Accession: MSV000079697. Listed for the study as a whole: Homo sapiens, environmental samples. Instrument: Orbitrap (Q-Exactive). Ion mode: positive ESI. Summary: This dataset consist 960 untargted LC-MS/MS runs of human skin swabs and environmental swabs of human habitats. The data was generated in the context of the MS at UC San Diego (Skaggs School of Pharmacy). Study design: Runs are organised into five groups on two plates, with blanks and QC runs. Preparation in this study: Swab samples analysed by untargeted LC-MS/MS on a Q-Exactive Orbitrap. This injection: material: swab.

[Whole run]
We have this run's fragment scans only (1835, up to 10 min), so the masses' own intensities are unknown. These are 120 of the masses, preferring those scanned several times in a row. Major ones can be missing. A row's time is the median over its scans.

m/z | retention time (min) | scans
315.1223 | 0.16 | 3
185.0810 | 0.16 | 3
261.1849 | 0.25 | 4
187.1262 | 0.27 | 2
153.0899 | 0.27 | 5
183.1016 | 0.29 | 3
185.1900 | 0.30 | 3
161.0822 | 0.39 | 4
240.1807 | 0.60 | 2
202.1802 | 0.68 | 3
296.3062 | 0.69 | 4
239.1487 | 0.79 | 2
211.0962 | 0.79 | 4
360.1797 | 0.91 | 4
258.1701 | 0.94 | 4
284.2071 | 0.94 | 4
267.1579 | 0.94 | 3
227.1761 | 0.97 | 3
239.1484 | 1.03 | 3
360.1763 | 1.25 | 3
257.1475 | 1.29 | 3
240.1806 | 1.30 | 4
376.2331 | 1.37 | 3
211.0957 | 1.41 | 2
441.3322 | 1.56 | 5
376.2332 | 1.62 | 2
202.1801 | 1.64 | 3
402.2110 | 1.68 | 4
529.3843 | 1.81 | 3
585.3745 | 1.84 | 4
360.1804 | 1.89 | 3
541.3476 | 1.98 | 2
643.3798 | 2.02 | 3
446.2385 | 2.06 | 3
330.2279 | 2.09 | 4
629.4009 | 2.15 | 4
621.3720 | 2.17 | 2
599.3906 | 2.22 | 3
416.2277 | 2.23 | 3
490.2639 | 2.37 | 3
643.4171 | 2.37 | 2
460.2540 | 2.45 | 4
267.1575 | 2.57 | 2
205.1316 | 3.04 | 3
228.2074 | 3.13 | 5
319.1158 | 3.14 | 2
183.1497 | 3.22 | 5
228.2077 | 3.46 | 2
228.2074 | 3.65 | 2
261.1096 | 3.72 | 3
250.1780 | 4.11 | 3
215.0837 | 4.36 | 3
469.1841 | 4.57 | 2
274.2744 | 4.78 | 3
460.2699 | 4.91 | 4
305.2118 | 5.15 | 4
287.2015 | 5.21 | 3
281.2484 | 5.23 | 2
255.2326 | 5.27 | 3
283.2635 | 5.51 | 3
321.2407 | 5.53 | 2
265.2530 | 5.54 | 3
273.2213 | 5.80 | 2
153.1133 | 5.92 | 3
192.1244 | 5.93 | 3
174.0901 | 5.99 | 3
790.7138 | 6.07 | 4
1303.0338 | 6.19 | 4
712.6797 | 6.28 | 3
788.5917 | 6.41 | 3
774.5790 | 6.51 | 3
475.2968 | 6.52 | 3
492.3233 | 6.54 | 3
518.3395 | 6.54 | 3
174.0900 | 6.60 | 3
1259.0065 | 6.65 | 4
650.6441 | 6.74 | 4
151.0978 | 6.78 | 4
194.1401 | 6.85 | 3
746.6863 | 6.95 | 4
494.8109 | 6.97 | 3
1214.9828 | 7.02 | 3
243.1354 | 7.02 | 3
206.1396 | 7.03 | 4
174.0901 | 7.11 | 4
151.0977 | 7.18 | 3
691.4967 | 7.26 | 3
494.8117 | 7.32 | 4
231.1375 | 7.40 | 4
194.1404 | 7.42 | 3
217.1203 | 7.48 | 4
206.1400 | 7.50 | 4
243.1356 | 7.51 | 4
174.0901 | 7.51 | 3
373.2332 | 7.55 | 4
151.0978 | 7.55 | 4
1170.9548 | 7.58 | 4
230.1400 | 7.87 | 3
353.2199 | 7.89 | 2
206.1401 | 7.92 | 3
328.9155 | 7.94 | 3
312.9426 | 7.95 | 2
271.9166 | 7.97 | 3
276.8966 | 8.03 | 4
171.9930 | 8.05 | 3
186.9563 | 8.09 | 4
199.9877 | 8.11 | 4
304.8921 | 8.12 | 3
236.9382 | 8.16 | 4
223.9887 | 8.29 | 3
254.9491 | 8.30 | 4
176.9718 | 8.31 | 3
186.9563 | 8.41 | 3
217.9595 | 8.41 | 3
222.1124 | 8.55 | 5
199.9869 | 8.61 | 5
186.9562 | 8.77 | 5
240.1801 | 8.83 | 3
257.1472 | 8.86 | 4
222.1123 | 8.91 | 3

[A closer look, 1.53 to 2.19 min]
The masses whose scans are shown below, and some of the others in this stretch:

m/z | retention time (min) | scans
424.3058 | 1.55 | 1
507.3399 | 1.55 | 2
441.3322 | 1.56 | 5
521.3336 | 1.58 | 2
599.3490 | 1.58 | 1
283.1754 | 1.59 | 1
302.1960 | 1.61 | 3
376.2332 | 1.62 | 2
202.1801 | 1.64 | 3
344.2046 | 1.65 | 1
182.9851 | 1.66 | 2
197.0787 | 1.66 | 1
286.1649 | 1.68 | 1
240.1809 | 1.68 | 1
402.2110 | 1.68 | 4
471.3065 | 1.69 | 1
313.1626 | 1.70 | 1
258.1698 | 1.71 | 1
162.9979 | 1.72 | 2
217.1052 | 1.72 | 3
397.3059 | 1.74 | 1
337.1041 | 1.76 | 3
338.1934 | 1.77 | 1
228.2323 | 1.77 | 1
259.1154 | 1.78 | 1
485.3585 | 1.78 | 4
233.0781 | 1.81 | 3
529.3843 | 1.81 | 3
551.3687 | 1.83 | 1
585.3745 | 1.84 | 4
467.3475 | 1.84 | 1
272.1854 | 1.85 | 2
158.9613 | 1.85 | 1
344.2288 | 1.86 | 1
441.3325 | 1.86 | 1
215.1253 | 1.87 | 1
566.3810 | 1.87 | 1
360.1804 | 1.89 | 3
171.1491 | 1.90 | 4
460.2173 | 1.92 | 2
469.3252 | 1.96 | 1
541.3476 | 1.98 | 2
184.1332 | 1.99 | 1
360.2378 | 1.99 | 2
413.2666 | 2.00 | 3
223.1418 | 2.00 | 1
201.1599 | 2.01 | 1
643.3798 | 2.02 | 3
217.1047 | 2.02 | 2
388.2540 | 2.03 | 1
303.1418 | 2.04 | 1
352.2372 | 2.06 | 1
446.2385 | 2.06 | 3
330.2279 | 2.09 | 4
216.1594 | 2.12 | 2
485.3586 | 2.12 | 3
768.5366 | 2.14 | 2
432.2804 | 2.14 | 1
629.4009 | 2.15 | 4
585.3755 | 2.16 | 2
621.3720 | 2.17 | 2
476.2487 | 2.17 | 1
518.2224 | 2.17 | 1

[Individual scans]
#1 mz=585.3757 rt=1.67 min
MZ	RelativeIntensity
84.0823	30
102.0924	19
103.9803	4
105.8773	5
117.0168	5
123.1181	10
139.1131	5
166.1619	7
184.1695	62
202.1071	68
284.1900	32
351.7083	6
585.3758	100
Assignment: Formula candidates: C30H53N2O9+ 0.09. By mass alone: 139.1131 C9H15O+, 123.1181 C9H15+, 102.0924 C5H12NO+.

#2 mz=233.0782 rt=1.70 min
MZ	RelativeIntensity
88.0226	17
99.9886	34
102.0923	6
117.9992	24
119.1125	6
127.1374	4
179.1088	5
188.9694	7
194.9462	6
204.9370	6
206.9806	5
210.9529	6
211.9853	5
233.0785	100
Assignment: Tentative composition C11H14NaO4+. This ion alone may not settle the call.

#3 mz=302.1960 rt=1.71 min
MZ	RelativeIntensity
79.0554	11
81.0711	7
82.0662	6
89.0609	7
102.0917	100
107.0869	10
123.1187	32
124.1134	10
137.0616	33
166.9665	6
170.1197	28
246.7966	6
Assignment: By mass alone: 124.1134 C8H14N+, 107.0869 C8H11+, 89.0609 C4H9O2+, 82.0662 C5H8N+, 81.0711 C6H9+, 79.0554 C6H7+.

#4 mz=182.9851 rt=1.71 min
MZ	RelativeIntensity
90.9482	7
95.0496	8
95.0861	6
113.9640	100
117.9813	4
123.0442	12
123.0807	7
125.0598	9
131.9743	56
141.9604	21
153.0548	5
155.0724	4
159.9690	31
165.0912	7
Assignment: Probably not a sample metabolite as such: iron adduct ion, FeC5H7N2O2+. This scan alone may not settle the call.

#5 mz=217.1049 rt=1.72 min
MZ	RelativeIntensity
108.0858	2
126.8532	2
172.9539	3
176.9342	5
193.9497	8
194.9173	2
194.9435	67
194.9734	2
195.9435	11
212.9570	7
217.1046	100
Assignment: Reads as inorganic or metal-containing ion.

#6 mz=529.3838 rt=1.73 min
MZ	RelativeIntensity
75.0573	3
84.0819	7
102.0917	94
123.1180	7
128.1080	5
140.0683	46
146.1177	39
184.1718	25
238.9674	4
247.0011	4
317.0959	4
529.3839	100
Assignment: Likely formula C28H52N2O7 ([M+H]+, ion C28H53N2O7+). This scan alone may not settle the call.
Peaks:
  529.3839 C28H53N2O7+ (precursor)
  146.1177 C7H16NO2+
  128.1080 C7H14NO+
  123.1180 C9H15+
  102.0917 C5H12NO+
  84.0819 C5H10N+

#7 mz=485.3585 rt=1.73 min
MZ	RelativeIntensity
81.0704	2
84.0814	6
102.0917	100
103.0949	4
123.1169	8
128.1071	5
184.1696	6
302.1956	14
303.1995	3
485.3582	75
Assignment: Likely CC1(C)CC(OC(=O)CCC(=O)OC2CC(C)(C)N(CCO)C(C)(C)C2)CC(C)(C)N1CCO (C26H48N2O6, [M+H]+).
Ranked candidates for C26H48N2O6 [M+H]+:
  CC1(C)CC(OC(=O)CCC(=O)OC2CC(C)(C)N(CCO)C(C)(C)C2)CC(C)(C)N1CCO: 72%
  CCON1C(C)(C)CC(OC(=O)CCC(=O)OC2CC(C)(C)N(OCC)C(C)(C)C2)CC1(C)C: 4%
  other: 24%
Peaks:
  485.3582 C26H49N2O6+ (precursor)
  302.1956 C15H28NO5+ (*OC(=O)CCC(=O)OC1CC(C)(C)N(CCO)C(C)(C)C1)
  184.1696 C11H22NO+ (*C1CC(C)(C)N(CCO)C(C)(C)C1)
  128.1071 C7H14NO+
  123.1169 C9H15+
  102.0917 C5H12NO+
  84.0814 C5H10N+ tetrahydropyridinium (piperidine type)

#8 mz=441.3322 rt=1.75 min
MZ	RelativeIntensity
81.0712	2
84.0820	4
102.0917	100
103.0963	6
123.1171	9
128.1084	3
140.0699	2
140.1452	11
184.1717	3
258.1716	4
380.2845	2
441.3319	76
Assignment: Likely formula C24H44N2O5 ([M+H]+, ion C24H45N2O5+).
Ranked candidates for C24H44N2O5 [M+H]+:
  CC1(C)CC(OC(=O)CCC(=O)OC2CC(C)(C)N(CCO)C(C)(C)C2)CC(C)(C)N1 (in silico): 16%
  other: 84%
Peaks:
  441.3319 C24H45N2O5+ (precursor)
  123.1171 C9H15+
  102.0917 C5H12NO+
  84.0820 C5H10N+

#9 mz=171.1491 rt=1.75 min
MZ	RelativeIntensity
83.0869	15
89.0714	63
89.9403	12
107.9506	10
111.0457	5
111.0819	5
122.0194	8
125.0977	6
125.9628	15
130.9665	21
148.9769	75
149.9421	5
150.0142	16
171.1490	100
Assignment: Tentative composition C9H19N2O+.

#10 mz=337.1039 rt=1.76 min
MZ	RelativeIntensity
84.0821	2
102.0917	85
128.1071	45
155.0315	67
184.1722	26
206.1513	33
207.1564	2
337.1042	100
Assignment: Ion formula C18H18NaO5+; adduct and structure open. This ion alone may not settle the call. Some main peaks are unassigned, so the spectrum may be mixed.

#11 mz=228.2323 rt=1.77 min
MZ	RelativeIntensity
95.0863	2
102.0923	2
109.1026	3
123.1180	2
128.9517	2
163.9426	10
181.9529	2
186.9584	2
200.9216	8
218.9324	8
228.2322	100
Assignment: Reads as inorganic or metal-containing ion.

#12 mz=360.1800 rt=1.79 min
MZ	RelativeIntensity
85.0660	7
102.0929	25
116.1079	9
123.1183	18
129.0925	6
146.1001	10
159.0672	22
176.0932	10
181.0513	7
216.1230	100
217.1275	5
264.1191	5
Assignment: Tentative composition C20H26NO5+.
Ranked candidates for C20H25NO5 [M+H]+:
  CC(C)NCC(COc1cccc2ccccc12)OC(=O)CCC(=O)O: 34%
  CC(C)NC(COC(=O)CCC(=O)O)COc1cccc2ccccc12 (in silico): 3%
  CC(=O)OC(COc1cccc2ccccc12)CN(C(=O)CO)C(C)C (in silico): 3%
  other: 60%
Peaks:
  216.1230 C10H18NO4+ (C10H8O lost)
  181.0513 C9H9O4+ (C11H17NO lost)
  176.0932 C7H14NO4+ (C13H12O lost)
  129.0925 C7H13O2+
  123.1183 C9H15+
  116.1079 C6H14NO+
  85.0660 C5H9O+

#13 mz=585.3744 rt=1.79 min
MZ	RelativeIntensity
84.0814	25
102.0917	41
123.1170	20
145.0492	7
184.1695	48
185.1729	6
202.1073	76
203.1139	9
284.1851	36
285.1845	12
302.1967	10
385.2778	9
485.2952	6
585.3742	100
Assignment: By mass alone: 123.1170 C9H15+, 84.0814 C5H10N+. Often a marker: 84.0814 (lysine or pipecolate immonium); isomers are possible.

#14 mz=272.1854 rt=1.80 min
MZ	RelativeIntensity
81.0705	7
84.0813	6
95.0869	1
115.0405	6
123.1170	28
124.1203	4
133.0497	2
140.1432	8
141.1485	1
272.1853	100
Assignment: [M+H]+ of C14H25NO4; a weak lead is COC(=O)CCC(=O)OC1CC(C)(C)NC(C)(C)C1 or something close to it.
Ranked candidates for C14H25NO4 [M+H]+:
  COC(=O)CCC(=O)OC1CC(C)(C)NC(C)(C)C1: 28%
  CC1(C)CC(OC(=O)CCCC(=O)O)CC(C)(C)N1: 28%
  other: 44%
Peaks:
  272.1853 C14H26NO4+ (precursor)
  140.1432 C9H18N+ (C5H8O4 lost)
  133.0497 C5H9O4+ (C9H17N lost)
  123.1170 C9H15+ (C5H11NO4 lost)
  84.0813 C5H10N+ (C9H16O4 lost)
  81.0705 C6H9+ (C8H17NO4 lost)

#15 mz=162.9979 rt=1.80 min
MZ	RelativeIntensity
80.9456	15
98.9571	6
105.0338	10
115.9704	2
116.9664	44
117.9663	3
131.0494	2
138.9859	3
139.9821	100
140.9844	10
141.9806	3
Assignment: Reads as inorganic or metal-containing ion.

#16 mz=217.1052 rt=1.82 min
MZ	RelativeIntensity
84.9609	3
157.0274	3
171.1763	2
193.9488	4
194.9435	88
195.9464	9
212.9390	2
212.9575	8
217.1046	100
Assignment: Reads as inorganic or metal-containing ion.

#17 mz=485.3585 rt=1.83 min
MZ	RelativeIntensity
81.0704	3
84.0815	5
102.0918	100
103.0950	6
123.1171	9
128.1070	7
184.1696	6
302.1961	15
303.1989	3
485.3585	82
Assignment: Likely CC1(C)CC(OC(=O)CCC(=O)OC2CC(C)(C)N(CCO)C(C)(C)C2)CC(C)(C)N1CCO (C26H48N2O6, [M+H]+).
Ranked candidates for C26H48N2O6 [M+H]+:
  CC1(C)CC(OC(=O)CCC(=O)OC2CC(C)(C)N(CCO)C(C)(C)C2)CC(C)(C)N1CCO: 72%
  CCON1C(C)(C)CC(OC(=O)CCC(=O)OC2CC(C)(C)N(OCC)C(C)(C)C2)CC1(C)C: 4%
  other: 24%
Peaks:
  485.3585 C26H49N2O6+ (precursor)
  302.1961 C15H28NO5+ (*OC(=O)CCC(=O)OC1CC(C)(C)N(CCO)C(C)(C)C1)
  184.1696 C11H22NO+ (*C1CC(C)(C)N(CCO)C(C)(C)C1)
  128.1070 C7H14NO+
  123.1171 C9H15+
  102.0918 C5H12NO+
  84.0815 C5H10N+ tetrahydropyridinium (piperidine type)

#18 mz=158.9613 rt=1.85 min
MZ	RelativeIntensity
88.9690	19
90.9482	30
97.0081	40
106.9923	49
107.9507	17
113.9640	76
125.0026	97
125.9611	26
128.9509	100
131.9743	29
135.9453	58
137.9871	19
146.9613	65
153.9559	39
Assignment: Reads as salt cluster ion.

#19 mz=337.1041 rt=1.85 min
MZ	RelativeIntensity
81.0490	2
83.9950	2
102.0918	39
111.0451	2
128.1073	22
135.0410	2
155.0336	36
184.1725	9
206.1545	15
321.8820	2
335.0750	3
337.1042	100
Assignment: Ion formula C18H18NaO5+; adduct and structure open. This ion alone may not settle the call.

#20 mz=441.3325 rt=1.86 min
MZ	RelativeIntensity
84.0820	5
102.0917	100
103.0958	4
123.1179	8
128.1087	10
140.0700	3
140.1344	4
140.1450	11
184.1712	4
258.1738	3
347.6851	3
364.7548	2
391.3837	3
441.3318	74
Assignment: Likely formula C24H44N2O5 ([M+H]+, ion C24H45N2O5+). This scan alone may not settle the call.
Peaks:
  441.3318 C24H45N2O5+ (precursor)
  184.1712 C11H22NO+
  123.1179 C9H15+
  102.0917 C5H12NO+
  84.0820 C5H10N+

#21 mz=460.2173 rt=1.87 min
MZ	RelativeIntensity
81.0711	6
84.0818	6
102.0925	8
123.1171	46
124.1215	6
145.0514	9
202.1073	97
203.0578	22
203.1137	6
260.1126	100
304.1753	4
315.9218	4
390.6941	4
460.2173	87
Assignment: Tentative composition C21H34NO10+.
Ranked candidates for C21H33NO10 [M+H]+:
  CC1(C)CC(OC(=O)CCC(=O)O)CC(C)(C)N1CCOC(=O)CCC(=O)OCC(=O)O (in silico): 11%
  other: 89%
Peaks:
  460.2173 C21H34NO10+ (precursor)
  304.1753 C14H26NO6+ (C7H8O4 lost)
  260.1126 C11H18NO6+
  203.0578 C11H9NO3+•
  202.1073 C9H16NO4+
  123.1171 C9H15+
  102.0925 C5H12NO+
  84.0818 C5H10N+
  81.0711 C6H9+

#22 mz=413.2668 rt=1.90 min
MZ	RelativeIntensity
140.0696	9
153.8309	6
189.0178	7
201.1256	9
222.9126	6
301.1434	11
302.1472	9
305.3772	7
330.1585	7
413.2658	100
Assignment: [M+Na]+ of C24H38O4; a weak lead is Dioctyl Phthalate, CCCCCCCCOC(=O)c1ccccc1C(=O)OCCCCCCCC or something close to it.

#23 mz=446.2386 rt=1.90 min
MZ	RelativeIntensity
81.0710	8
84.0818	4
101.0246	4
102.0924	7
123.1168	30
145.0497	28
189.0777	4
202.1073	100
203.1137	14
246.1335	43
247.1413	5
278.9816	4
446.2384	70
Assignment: Formula candidates: C21H36NO9+ 0.65. Under C21H36NO9+: fragment formulas: 246.1335 C11H20NO5+, 202.1073 C9H16NO4+, 145.0497 C6H9O4+, 123.1168 C9H15+, 101.0246 C4H5O3+, 81.0710 C6H9+.

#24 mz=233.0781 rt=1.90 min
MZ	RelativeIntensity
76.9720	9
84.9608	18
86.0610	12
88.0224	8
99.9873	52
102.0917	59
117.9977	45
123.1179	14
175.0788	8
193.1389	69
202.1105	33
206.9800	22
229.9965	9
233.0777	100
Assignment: Ion formula C11H14NaO4+; adduct and structure open. This ion alone may not settle the call. Some main peaks are unassigned, so the spectrum may be mixed.

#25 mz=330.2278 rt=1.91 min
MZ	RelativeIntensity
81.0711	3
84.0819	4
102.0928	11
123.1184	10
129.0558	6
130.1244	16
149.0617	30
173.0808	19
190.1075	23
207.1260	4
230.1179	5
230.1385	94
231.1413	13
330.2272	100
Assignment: Likely formula C17H31NO5 ([M+H]+, ion C17H32NO5+).
Ranked candidates for C17H31NO5 [M+H]+:
  CCOC(=O)CCC(=O)OCCN1C(C)(C)CC(O)CC1(C)C (in silico): 15%
  CCOC(=O)CCC(=O)OC(C)N1C(C)(C)CC(O)CC1(C)C: 9%
  other: 76%
Peaks:
  330.2272 C17H32NO5+ (precursor)
  230.1385 C11H20NO4+ (C6H12O lost)
  190.1075 C8H16NO4+ (C9H16O lost)
  173.0808 C8H13O4+ (C9H19NO lost)
  129.0558 C6H9O3+
  102.0928 C5H12NO+
  84.0819 C5H10N+

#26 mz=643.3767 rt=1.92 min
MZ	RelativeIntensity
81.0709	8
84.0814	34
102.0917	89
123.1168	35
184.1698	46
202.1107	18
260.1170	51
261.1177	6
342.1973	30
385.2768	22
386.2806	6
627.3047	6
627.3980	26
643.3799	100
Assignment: By mass alone: 123.1168 C9H15+, 84.0814 C5H10N+, 81.0709 C6H9+. Often a marker: 84.0814 (lysine or pipecolate immonium); isomers are possible.

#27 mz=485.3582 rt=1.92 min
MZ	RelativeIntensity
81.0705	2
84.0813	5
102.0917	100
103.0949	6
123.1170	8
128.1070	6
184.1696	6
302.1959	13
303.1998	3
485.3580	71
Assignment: Likely CC1(C)CC(OC(=O)CCC(=O)OC2CC(C)(C)N(CCO)C(C)(C)C2)CC(C)(C)N1CCO (C26H48N2O6, [M+H]+). Class: Piperidines.
Ranked candidates for C26H48N2O6 [M+H]+:
  CC1(C)CC(OC(=O)CCC(=O)OC2CC(C)(C)N(CCO)C(C)(C)C2)CC(C)(C)N1CCO: 72%
  CCON1C(C)(C)CC(OC(=O)CCC(=O)OC2CC(C)(C)N(OCC)C(C)(C)C2)CC1(C)C: 4%
  other: 24%
Peaks:
  485.3580 C26H49N2O6+ (precursor)
  302.1959 C15H28NO5+ (*OC(=O)CCC(=O)OC1CC(C)(C)N(CCO)C(C)(C)C1)
  184.1696 C11H22NO+ (*C1CC(C)(C)N(CCO)C(C)(C)C1)
  128.1070 C7H14NO+
  123.1170 C9H15+
  102.0917 C5H12NO+
  84.0813 C5H10N+ tetrahydropyridinium (piperidine type)

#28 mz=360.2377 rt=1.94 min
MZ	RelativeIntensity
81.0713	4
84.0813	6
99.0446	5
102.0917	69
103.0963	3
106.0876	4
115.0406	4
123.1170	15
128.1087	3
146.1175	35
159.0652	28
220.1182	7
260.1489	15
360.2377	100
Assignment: Likely formula C18H33NO6 ([M+H]+, ion C18H34NO6+). Class: Fatty Acyls. This scan alone may not settle the call.
Ranked candidates for C18H33NO6 [M+H]+:
  COC(=O)CCC(=O)OCCOCCN1C(C)(C)CC(O)CC1(C)C (in silico): 11%
  COC(=O)CCC(=O)OC1CC(C)(C)N(OCC(C)(C)O)C(C)(C)C1: 6%
  other: 83%
Peaks:
  360.2377 C18H34NO6+ (precursor)
  260.1489 C12H22NO5+ (C6H12O lost)
  220.1182 C9H18NO5+ (C9H16O lost)
  159.0652 C7H11O4+
  146.1175 C7H16NO2+
  123.1170 C9H15+
  106.0876 C4H12NO2+
  102.0917 C5H12NO+
  99.0446 C5H7O2+
  84.0813 C5H10N+

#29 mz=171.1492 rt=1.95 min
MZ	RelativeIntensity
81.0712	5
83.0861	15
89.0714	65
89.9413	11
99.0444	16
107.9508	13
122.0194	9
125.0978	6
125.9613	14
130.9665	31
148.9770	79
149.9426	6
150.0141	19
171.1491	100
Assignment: Tentative composition C9H19N2O+. Some main peaks are unassigned, so the spectrum may be mixed.

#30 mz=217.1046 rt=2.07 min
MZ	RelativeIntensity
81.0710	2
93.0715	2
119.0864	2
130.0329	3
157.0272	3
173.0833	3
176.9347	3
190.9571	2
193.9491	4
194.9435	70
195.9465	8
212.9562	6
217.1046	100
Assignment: Reads as inorganic or metal-containing ion.

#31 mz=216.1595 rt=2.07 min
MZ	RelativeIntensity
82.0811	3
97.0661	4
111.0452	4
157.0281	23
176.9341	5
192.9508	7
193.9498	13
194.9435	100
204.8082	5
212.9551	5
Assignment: Ion formula C11H22NO3+; adduct and structure open. This scan alone may not settle the call. Some main peaks are unassigned, so the spectrum may be mixed.

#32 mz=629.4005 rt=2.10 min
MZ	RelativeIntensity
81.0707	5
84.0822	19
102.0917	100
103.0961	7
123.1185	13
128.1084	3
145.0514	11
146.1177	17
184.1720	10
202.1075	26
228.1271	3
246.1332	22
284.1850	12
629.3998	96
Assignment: Tentative composition C32H57N2O10+.
Ranked candidates for C32H56N2O10 [M+H]+:
  CC1(C)CC(OC(=O)CCC(=O)OCCOC(=O)CCC(=O)OC2CC(C)(C)N(CCO)C(C)(C)C2)CC(C)(C)N1CCO (in silico): 14%
  other: 86%
Peaks:
  629.3998 C32H57N2O10+ (precursor)
  284.1850 C15H26NO4+
  246.1332 C11H20NO5+
  202.1075 C9H16NO4+
  146.1177 C7H16NO2+
  102.0917 C5H12NO+
  84.0822 C5H10N+
  81.0707 C6H9+

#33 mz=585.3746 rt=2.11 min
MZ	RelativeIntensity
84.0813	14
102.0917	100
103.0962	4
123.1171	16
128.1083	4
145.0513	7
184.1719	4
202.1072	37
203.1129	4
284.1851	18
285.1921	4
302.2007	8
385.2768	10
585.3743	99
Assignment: Tentative composition C30H53N2O9+.
Ranked candidates for C30H52N2O9 [M+H]+:
  CC1(C)CC(OC(=O)CCC(=O)OC2CC(C)(C)N(CCOC(=O)CCC(=O)O)C(C)(C)C2)CC(C)(C)N1CCO (in silico): 10%
  other: 90%
Peaks:
  585.3743 C30H53N2O9+ (precursor)
  284.1851 C15H26NO4+
  202.1072 C9H16NO4+
  128.1083 C7H14NO+
  123.1171 C9H15+
  102.0917 C5H12NO+
  84.0813 C5H10N+

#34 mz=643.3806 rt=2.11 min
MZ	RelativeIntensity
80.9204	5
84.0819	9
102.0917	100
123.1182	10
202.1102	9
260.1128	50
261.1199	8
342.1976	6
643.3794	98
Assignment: By mass alone: 123.1182 C9H15+, 84.0819 C5H10N+.

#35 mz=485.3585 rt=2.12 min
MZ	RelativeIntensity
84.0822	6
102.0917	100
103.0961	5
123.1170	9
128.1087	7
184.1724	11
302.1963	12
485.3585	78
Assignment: Likely CC1(C)CC(OC(=O)CCC(=O)OC2CC(C)(C)N(CCO)C(C)(C)C2)CC(C)(C)N1CCO (C26H48N2O6, [M+H]+).
Ranked candidates for C26H48N2O6 [M+H]+:
  CC1(C)CC(OC(=O)CCC(=O)OC2CC(C)(C)N(CCO)C(C)(C)C2)CC(C)(C)N1CCO: 72%
  CCON1C(C)(C)CC(OC(=O)CCC(=O)OC2CC(C)(C)N(OCC)C(C)(C)C2)CC1(C)C: 4%
  other: 24%
Peaks:
  485.3585 C26H49N2O6+ (precursor)
  302.1963 C15H28NO5+ (*OC(=O)CCC(=O)OC1CC(C)(C)N(CCO)C(C)(C)C1)
  123.1170 C9H15+
  102.0917 C5H12NO+
  84.0822 C5H10N+ tetrahydropyridinium (piperidine type)

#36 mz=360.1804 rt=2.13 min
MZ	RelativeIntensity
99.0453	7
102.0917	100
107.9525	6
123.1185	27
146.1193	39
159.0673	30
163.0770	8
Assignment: Tentative composition C20H26NO5+. Class: Benzene and substituted derivatives. This scan alone may not settle the call.
Peaks:
  163.0770 C10H11O2+ (C10H15NO3 lost)
  159.0673 C10H9NO+•
  99.0453 C5H7O2+

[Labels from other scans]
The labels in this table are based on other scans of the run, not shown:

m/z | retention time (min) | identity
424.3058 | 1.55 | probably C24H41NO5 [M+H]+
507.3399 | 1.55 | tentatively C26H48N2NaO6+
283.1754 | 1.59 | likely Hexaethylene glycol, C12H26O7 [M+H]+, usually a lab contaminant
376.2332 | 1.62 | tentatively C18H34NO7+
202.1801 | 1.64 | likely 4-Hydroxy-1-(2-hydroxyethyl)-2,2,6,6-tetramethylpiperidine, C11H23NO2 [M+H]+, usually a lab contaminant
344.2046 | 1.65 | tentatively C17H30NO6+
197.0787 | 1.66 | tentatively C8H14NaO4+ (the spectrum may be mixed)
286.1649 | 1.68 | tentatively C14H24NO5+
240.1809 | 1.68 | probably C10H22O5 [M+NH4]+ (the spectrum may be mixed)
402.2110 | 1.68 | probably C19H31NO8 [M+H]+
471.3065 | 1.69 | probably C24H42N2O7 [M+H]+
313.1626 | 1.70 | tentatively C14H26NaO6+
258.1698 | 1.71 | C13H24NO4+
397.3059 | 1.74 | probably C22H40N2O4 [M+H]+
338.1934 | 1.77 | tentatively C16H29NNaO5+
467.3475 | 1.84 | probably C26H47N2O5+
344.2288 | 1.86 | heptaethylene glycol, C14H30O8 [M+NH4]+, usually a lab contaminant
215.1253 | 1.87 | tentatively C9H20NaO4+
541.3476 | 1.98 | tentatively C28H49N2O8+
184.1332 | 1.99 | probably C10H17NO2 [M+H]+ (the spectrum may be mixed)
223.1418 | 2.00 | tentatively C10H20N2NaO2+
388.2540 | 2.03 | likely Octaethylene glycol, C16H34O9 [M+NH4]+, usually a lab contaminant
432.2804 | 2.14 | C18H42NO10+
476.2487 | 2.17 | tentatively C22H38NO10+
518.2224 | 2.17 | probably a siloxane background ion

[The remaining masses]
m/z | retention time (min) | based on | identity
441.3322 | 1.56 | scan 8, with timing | probably [M+NH4]+ of the molecule that gives 424.3058 (C24H41NO5)
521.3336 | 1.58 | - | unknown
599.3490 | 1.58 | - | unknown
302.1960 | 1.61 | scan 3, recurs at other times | unknown (perhaps background, or a peak's tail)
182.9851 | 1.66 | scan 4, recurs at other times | probably an iron adduct ion (perhaps background, or a peak's tail)
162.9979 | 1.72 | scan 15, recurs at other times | probably an inorganic or metal-containing ion (perhaps background, or a peak's tail)
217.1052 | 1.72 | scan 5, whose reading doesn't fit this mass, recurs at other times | unknown (perhaps background, or a peak's tail)
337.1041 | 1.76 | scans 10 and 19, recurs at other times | probably C18H18NaO5+ (the spectrum may be mixed) (perhaps background, or a peak's tail)
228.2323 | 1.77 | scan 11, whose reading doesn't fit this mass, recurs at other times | unknown (perhaps background, or a peak's tail)
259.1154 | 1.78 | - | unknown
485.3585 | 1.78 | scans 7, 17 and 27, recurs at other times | likely CC1(C)CC(OC(=O)CCC(=O)OC2CC(C)(C)N(CCO)C(C)(C)C2)CC(C)(C)N1CCO, C26H48N2O6 [M+H]+, usually a lab contaminant (perhaps background, or a peak's tail)
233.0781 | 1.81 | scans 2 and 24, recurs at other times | tentatively C11H14NaO4+ (perhaps background, or a peak's tail)
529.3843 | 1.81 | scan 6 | probably C28H52N2O7 [M+H]+
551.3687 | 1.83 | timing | probably [M+Na]+ of the molecule that gives 529.3843 (C28H52N2O7)
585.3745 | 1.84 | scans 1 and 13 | unknown
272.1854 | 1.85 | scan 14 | tentatively COC(=O)CCC(=O)OC1CC(C)(C)NC(C)(C)C1 or an isomer, C14H25NO4 [M+H]+, usually a lab contaminant
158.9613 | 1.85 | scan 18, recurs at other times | probably a salt cluster ion (perhaps background, or a peak's tail)
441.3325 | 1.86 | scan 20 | probably C24H44N2O5 [M+H]+
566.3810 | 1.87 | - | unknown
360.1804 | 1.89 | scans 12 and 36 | tentatively C20H26NO5+
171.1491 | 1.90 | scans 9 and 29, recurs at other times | tentatively C9H19N2O+ (perhaps background, or a peak's tail)
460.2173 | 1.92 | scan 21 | tentatively C21H34NO10+
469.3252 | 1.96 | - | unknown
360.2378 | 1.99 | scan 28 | probably C18H33NO6 [M+H]+
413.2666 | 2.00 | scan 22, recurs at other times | tentatively Dioctyl Phthalate or an isomer, C24H38O4 [M+Na]+, usually a lab contaminant (perhaps background, or a peak's tail)
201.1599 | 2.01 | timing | probably [M+NH4]+ of the molecule that gives 184.1332 (C10H17NO2)
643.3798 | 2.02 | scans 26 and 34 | unknown
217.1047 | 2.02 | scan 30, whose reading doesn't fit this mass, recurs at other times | unknown (perhaps background, or a peak's tail)
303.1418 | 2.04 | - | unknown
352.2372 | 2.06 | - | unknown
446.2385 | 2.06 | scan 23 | unknown
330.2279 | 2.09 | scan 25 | probably C17H31NO5 [M+H]+
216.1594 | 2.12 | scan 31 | probably C11H22NO3+ (the spectrum may be mixed)
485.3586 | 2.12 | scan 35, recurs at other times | likely CC1(C)CC(OC(=O)CCC(=O)OC2CC(C)(C)N(CCO)C(C)(C)C2)CC(C)(C)N1CCO, C26H48N2O6 [M+H]+, usually a lab contaminant (perhaps background, or a peak's tail)
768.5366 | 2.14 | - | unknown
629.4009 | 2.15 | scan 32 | tentatively C32H57N2O10+
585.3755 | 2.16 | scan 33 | tentatively C30H53N2O9+
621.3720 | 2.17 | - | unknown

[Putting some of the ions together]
- At 1.55 min, 2 masses probably come from one molecule, C24H41NO5: 424.3058 [M+H]+ and 441.3322 [M+NH4]+.
- At 1.81 min, 2 masses probably come from one molecule, C28H52N2O7: 529.3843 [M+H]+ and 551.3687 [M+Na]+.
- At 1.99 min, 2 masses probably come from one molecule, C10H17NO2: 184.1332 [M+H]+ and 201.1599 [M+NH4]+.